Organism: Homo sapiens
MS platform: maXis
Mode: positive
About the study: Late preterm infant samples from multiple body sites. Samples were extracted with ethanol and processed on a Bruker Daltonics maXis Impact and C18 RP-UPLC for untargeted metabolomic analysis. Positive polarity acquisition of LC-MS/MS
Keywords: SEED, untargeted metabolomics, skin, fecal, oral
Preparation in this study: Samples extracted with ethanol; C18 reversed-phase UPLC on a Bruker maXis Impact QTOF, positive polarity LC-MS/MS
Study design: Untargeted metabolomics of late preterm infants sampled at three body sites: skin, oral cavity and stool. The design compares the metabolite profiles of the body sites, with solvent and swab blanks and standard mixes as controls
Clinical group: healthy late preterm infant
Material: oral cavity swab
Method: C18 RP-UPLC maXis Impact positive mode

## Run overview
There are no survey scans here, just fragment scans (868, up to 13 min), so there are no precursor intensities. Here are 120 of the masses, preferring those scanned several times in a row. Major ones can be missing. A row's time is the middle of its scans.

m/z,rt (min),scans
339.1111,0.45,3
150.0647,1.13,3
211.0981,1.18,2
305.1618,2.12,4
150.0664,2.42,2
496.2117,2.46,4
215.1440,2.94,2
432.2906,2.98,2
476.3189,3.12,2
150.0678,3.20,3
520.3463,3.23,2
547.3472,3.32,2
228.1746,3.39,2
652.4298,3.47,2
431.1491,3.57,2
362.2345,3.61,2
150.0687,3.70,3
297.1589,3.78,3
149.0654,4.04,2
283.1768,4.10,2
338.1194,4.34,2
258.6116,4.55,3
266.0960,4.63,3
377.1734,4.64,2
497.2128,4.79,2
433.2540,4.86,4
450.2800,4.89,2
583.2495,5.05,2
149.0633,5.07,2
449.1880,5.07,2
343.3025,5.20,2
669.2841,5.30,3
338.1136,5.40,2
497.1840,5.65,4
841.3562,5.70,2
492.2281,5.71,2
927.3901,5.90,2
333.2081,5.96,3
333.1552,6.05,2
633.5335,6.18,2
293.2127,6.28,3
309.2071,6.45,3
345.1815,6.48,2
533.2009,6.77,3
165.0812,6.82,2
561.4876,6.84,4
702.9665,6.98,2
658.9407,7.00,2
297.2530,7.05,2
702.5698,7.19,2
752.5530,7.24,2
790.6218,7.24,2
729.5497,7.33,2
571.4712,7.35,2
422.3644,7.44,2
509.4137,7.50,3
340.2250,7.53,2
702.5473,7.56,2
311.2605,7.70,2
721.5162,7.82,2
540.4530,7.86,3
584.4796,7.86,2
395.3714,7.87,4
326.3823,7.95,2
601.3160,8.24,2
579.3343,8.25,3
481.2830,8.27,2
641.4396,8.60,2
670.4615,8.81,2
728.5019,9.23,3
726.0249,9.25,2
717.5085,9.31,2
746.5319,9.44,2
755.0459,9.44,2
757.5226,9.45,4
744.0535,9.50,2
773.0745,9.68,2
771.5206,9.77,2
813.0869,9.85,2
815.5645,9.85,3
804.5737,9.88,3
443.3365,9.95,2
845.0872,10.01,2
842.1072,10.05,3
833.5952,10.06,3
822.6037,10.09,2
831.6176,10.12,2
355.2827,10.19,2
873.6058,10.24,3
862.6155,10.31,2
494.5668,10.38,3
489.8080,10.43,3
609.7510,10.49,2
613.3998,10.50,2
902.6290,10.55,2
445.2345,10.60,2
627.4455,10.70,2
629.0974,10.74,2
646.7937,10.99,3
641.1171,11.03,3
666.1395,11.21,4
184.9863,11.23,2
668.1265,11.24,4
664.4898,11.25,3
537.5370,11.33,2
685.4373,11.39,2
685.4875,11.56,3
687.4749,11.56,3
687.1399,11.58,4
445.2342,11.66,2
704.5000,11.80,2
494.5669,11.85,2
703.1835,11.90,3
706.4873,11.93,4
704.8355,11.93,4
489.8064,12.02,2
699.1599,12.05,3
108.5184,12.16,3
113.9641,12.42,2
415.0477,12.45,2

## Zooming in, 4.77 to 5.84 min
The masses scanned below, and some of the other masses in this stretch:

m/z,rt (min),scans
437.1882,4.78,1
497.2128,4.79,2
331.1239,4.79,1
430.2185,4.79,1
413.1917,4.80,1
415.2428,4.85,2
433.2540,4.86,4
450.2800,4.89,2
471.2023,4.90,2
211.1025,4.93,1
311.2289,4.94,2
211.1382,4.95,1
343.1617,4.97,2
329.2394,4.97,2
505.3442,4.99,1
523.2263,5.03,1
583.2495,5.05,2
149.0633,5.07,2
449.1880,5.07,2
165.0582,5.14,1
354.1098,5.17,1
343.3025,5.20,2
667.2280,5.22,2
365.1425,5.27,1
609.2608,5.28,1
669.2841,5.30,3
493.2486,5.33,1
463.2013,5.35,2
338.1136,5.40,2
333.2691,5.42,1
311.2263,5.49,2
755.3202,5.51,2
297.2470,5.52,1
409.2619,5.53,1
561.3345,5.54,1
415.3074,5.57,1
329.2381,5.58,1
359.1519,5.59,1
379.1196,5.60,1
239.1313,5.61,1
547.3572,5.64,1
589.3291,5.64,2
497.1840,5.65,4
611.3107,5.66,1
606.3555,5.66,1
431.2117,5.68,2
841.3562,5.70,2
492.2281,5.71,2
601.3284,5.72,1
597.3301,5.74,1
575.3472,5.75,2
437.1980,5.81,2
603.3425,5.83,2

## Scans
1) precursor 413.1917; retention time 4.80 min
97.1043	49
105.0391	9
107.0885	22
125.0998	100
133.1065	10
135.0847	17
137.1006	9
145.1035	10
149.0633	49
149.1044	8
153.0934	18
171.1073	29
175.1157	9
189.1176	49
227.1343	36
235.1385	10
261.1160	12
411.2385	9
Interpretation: Not annotated.

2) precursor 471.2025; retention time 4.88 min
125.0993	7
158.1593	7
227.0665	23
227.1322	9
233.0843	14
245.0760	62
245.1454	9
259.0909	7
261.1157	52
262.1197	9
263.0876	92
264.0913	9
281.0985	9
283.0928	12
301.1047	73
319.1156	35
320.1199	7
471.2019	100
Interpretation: Likely formula C24H32O8 ([M+Na]+, ion C24H32NaO8+). A better scan would help confirm this. (p = 0.71).
Peak assignments:
  227.0665 = C12H12NaO3+
  245.0760 = C12H14NaO4+
  261.1157 = C15H17O4+
  263.0876 = C12H16NaO5+
  281.0985 = C12H18NaO6+ loss of C12H14O2
  283.0928 = C15H16NaO4+ loss of C9H16O4
  471.2019 = precursor

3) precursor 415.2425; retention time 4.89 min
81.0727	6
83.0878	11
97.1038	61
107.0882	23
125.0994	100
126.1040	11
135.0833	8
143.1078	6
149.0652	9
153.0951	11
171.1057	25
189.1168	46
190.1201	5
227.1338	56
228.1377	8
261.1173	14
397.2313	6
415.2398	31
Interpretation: Tentative composition C23H36NaO5+. Another ion of the same compound would help confirm this. Much of the strong signal is not assigned to this ion.

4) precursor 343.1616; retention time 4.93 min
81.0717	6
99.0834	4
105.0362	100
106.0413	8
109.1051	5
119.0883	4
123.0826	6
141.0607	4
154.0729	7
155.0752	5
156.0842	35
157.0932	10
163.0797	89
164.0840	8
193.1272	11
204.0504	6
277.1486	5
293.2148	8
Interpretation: Tentative composition C20H24ClN2O+. A better scan would help confirm this. Much of the strong signal is not assigned to this ion.

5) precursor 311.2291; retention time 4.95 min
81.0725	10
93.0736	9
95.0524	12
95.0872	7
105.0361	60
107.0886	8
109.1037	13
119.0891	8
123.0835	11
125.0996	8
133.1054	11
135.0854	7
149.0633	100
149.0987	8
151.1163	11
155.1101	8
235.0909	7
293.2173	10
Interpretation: By mass alone: 95.0872 C7H11+.

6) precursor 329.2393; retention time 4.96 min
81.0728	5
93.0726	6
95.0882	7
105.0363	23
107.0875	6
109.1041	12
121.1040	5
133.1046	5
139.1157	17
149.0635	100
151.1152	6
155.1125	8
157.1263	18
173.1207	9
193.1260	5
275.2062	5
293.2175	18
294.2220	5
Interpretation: Precursor loses 2 H2O to 293.2175. By mass alone: 107.0875 C8H11+.

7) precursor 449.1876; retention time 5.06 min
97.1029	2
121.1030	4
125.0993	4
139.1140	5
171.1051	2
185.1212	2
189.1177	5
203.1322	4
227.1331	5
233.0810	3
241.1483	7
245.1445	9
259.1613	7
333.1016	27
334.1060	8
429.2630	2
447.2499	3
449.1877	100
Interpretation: By mass alone: 121.1030 C9H13+, 97.1029 C7H13+.

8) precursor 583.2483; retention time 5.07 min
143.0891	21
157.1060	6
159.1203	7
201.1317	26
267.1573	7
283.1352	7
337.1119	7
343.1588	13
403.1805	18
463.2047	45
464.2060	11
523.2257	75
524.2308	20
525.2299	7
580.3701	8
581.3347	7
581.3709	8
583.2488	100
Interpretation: Tentative composition C33H35N4O6+. A better scan would help confirm this. (p = 0.76).
Peak assignments:
  283.1352 = C18H19O3+
  463.2047 = C30H27N2O3+ loss of C3H8N2O3
  523.2257 = C32H31N2O5+ loss of CH4N2O
Chance of each structure for C33H34N4O6 [M+H]+:
  C=CC1=C(C)C(=O)NC1=Cc1[nH]c(Cc2[nH]c3c(c2CCC(=O)O)C(C)C2=C(C=C)C(=O)NC2=C3)c(CCC(=O)O)c1C 0.05
  C=Cc1c(C=C2NC(=O)C(CCC(=O)O)=C2C)[nH]c(C=c2[nH]c(=CC3=NC(=O)C(CCC(=O)O)=C3C)c(C)c2C=C)c1C 0.05
  C=CC1=C(C)C(=Cc2[nH]c(C=C3NC(=O)C(CCC(=O)O)=C3C)c(C)c2C=C)N=C1C=C1NC(=O)C(CCC(=O)O)=C1C 0.03
  something else 0.87

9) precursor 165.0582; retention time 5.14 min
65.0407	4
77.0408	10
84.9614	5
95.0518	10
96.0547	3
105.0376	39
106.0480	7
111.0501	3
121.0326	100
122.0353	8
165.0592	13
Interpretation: Candidate ion formulas, none certain: C6H13O3S+, score 0.28. Precursor loses C2H4O2 to 105.0376.

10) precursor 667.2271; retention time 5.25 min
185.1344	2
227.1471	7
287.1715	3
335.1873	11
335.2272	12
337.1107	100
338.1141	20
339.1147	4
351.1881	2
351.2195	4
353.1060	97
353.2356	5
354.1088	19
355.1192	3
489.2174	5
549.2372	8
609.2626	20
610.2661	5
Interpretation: Candidate ion formulas, none certain: C35H36N2NaO10+, score 0.10.

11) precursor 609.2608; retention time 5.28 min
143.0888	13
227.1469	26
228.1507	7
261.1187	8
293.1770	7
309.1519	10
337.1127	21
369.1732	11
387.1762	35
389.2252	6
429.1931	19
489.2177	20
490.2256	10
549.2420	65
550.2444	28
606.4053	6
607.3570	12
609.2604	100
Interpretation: Precursor loses C2H4O2 to 549.2420, C6H12O6 to 429.1931.

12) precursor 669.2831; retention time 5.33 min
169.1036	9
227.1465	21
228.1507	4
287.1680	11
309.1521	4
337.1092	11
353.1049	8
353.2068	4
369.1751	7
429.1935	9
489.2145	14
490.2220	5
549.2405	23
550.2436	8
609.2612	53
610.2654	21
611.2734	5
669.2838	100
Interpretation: Precursor loses C2H4O2 to 609.2612, C6H12O6 to 489.2145.

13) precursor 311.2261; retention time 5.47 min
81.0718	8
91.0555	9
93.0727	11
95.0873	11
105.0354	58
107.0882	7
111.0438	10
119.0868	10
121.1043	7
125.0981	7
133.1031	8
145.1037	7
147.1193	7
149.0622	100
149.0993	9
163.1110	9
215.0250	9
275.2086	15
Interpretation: By mass alone: 125.0981 C8H13O+, 95.0873 C7H11+, 81.0718 C6H9+.

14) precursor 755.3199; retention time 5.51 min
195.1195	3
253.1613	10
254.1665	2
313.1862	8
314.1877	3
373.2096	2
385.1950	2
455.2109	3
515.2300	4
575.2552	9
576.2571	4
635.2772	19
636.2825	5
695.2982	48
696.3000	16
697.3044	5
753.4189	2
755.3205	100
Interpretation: Candidate ion formulas, none certain: C30H51N4O18+, score 0.10. Precursor loses C2H4O2 to 695.2982, C6H12O6 to 575.2552.

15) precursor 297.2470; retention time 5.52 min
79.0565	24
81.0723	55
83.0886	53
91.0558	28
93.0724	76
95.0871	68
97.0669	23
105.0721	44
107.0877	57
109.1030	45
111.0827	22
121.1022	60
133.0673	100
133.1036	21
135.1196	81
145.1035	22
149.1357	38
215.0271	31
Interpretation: By mass alone: 121.1022 C9H13+, 109.1030 C8H13+, 95.0871 C7H11+.

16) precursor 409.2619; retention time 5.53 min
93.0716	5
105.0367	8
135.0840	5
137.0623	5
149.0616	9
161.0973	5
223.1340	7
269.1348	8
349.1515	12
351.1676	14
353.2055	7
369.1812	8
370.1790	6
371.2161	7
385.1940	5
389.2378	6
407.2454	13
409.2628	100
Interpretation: Tentative composition C23H37O6+. A better scan would help confirm this.

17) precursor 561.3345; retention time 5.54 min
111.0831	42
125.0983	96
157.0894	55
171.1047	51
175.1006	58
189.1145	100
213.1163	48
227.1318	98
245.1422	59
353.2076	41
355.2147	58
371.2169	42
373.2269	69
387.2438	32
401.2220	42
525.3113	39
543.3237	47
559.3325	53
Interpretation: Tentative composition C28H49O11+. A better scan would help confirm this. Much of the strong signal is not assigned to this ion.

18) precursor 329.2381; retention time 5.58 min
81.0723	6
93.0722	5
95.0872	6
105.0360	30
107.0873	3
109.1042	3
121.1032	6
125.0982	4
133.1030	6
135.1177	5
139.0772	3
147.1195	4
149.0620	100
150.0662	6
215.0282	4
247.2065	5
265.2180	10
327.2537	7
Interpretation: By mass alone: 121.1032 C9H13+, 95.0872 C7H11+.

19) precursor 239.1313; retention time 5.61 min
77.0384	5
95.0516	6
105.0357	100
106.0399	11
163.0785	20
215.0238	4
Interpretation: Candidate ion formulas, none certain: C10H23O4S+, score 0.14.

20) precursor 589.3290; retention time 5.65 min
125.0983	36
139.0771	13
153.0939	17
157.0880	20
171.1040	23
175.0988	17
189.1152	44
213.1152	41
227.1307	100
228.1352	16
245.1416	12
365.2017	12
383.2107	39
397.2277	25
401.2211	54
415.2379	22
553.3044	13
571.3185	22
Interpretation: Tentative composition C29H49O12+. Another ion of the same compound would help confirm this. (p = 0.78).
Peak assignments:
  139.0771 = C8H11O2+
  157.0880 = C8H13O3+
  175.0988 = C8H15O4+
  227.1307 = C12H19O4+
  245.1416 = C12H21O5+
  383.2107 = C20H31O7+
  401.2211 = C20H33O8+ loss of C9H16O4
  415.2379 = C21H35O8+ loss of C8H14O4
  553.3044 = C29H45O10+ loss of 2 H2O
  571.3185 = C29H47O11+ loss of H2O

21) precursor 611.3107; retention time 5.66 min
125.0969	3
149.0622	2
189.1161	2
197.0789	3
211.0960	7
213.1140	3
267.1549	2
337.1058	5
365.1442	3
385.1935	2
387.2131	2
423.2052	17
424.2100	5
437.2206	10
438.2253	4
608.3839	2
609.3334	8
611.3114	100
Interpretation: Tentative composition C29H48NaO12+.
Peak assignments:
  125.0969 = C8H13O+
  213.1140 = C11H17O4+
  267.1549 = C13H24NaO4+
  387.2131 = C21H32NaO5+
  423.2052 = C22H31O8+
  611.3114 = precursor

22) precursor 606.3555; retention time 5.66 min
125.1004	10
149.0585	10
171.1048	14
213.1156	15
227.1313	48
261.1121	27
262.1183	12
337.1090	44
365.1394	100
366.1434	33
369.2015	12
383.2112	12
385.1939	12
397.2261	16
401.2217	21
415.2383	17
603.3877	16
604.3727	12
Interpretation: Tentative composition C29H52NO12+. A better scan would help confirm this.

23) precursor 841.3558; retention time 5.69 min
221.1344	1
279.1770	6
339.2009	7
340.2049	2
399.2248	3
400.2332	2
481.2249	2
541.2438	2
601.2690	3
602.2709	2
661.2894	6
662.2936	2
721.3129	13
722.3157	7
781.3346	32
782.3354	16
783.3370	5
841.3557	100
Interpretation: Precursor loses C2H4O2 to 781.3346, C6H12O6 to 661.2894.

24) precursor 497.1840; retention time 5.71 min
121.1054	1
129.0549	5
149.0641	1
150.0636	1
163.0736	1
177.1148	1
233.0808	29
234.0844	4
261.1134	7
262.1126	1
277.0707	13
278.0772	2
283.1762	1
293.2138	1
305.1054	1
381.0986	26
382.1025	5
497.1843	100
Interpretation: Likely formula C25H30O9 ([M+Na]+, ion C25H30NaO9+). (p = 0.85). Likely class: Benzene and substituted derivatives. A better scan would help confirm this.
Peak assignments:
  129.0549 = C6H9O3+
  261.1134 = C15H17O4+
  305.1054 = C16H17O6+ loss of C9H13NaO3
  381.0986 = C19H18NaO7+ loss of C6H12O2
  497.1843 = precursor

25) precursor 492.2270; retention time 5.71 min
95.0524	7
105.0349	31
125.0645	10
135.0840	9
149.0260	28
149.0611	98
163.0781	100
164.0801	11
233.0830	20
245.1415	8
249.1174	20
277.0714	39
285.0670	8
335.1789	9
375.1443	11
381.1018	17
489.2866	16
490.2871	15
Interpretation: Appears at about the same time as scan 24, and the two masses fit one molecule, C25H30O9, as [M+Na]+ there and [M+NH4]+ here. The ion is then C25H34NO9+.
Peak assignments:
  105.0349 = C7H5O+
  149.0611 = C9H9O2+
  233.0830 = C13H13O4+
  277.0714 = C14H13O6+
  375.1443 = C20H23O7+ loss of C5H11NO2

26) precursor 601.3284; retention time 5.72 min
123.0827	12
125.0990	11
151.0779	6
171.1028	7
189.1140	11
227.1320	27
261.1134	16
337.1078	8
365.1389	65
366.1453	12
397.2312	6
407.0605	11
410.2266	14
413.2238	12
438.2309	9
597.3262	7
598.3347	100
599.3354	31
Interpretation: Tentative composition C30H49O12+. A better scan would help confirm this. Much of the strong signal is not assigned to this ion.

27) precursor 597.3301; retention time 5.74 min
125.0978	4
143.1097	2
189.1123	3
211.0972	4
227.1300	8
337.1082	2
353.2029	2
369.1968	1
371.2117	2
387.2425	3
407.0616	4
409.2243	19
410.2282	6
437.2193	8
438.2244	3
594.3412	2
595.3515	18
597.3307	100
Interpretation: Tentative composition C29H50NaO11+.
Peak assignments:
  125.0978 = C8H13O+
  189.1123 = C9H17O4+
  211.0972 = C11H15O4+
  227.1300 = C12H19O4+
  337.1082 = C11H22NaO10+
  387.2425 = C20H35O7+
  437.2193 = C21H34NaO8+ loss of C8H16O3
  597.3307 = precursor

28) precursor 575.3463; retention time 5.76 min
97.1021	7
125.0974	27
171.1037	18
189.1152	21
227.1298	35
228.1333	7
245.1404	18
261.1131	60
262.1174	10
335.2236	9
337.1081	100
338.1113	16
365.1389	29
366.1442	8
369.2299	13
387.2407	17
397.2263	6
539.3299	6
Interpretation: Tentative composition C29H51O11+. A better scan would help confirm this. (p = 0.69).
Peak assignments:
  97.1021 = C7H13+
  125.0974 = C8H13O+
  171.1037 = C9H15O3+
  227.1298 = C12H19O4+
  245.1404 = C12H21O5+
  261.1131 = C15H17O4+
  335.2236 = C20H31O4+
  369.2299 = C20H33O6+
  387.2407 = C20H35O7+ loss of C9H16O4
  397.2263 = C21H33O7+ loss of C8H18O4

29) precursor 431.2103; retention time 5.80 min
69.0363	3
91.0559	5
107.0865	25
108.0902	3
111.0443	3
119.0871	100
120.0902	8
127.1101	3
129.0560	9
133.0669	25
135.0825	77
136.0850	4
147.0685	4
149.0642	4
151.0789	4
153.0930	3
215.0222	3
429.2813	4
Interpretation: Tentative composition C24H31O7+. (p = 0.66).
Peak assignments:
  91.0559 = C7H7+
  107.0865 = C8H11+
  119.0871 = C9H11+
  129.0560 = C6H9O3+
  133.0669 = C9H9O+
  135.0825 = C9H11O+

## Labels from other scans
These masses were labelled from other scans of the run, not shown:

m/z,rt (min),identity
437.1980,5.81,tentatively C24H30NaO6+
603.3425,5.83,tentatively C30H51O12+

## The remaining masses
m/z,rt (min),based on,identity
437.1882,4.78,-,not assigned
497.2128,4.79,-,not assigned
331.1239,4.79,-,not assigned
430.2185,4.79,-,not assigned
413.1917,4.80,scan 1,not assigned
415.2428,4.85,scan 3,tentatively C23H36NaO5+ (the spectrum may be mixed)
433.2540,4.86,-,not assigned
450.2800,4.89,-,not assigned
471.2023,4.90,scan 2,probably C24H32O8 [M+Na]+
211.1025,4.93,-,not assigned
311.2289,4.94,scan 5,not assigned
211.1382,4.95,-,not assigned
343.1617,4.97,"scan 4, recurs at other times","tentatively C20H24ClN2O+ (the spectrum may be mixed) (perhaps background, or a peak's tail)"
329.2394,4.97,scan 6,not assigned
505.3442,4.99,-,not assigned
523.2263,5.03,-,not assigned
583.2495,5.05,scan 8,tentatively C33H35N4O6+
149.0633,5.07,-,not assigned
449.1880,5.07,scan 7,not assigned
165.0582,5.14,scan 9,not assigned
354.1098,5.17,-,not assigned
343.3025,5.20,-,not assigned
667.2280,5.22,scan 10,not assigned
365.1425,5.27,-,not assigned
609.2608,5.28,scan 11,not assigned
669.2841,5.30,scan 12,not assigned
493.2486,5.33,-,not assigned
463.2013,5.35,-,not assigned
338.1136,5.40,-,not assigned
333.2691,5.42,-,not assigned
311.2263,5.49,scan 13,not assigned
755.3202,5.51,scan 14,not assigned
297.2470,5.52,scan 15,not assigned
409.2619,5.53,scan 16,tentatively C23H37O6+
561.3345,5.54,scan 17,tentatively C28H49O11+ (the spectrum may be mixed)
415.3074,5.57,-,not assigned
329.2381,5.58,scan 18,not assigned
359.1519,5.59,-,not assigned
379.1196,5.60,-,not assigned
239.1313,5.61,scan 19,not assigned
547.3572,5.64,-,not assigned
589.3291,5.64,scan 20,tentatively C29H49O12+
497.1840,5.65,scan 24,probably C25H30O9 [M+Na]+
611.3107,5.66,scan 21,tentatively C29H48NaO12+
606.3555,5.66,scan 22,tentatively C29H52NO12+
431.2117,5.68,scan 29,tentatively C24H31O7+
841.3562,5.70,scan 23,not assigned
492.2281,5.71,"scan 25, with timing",probably [M+NH4]+ of the molecule that gives 497.1840 (C25H30O9)
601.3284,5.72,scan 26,tentatively C30H49O12+ (the spectrum may be mixed)
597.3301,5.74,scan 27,tentatively C29H50NaO11+
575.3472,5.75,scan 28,tentatively C29H51O11+

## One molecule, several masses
- At 5.65 min, 2 masses probably come from one molecule, C25H30O9: 497.1840 [M+Na]+ and 492.2281 [M+NH4]+.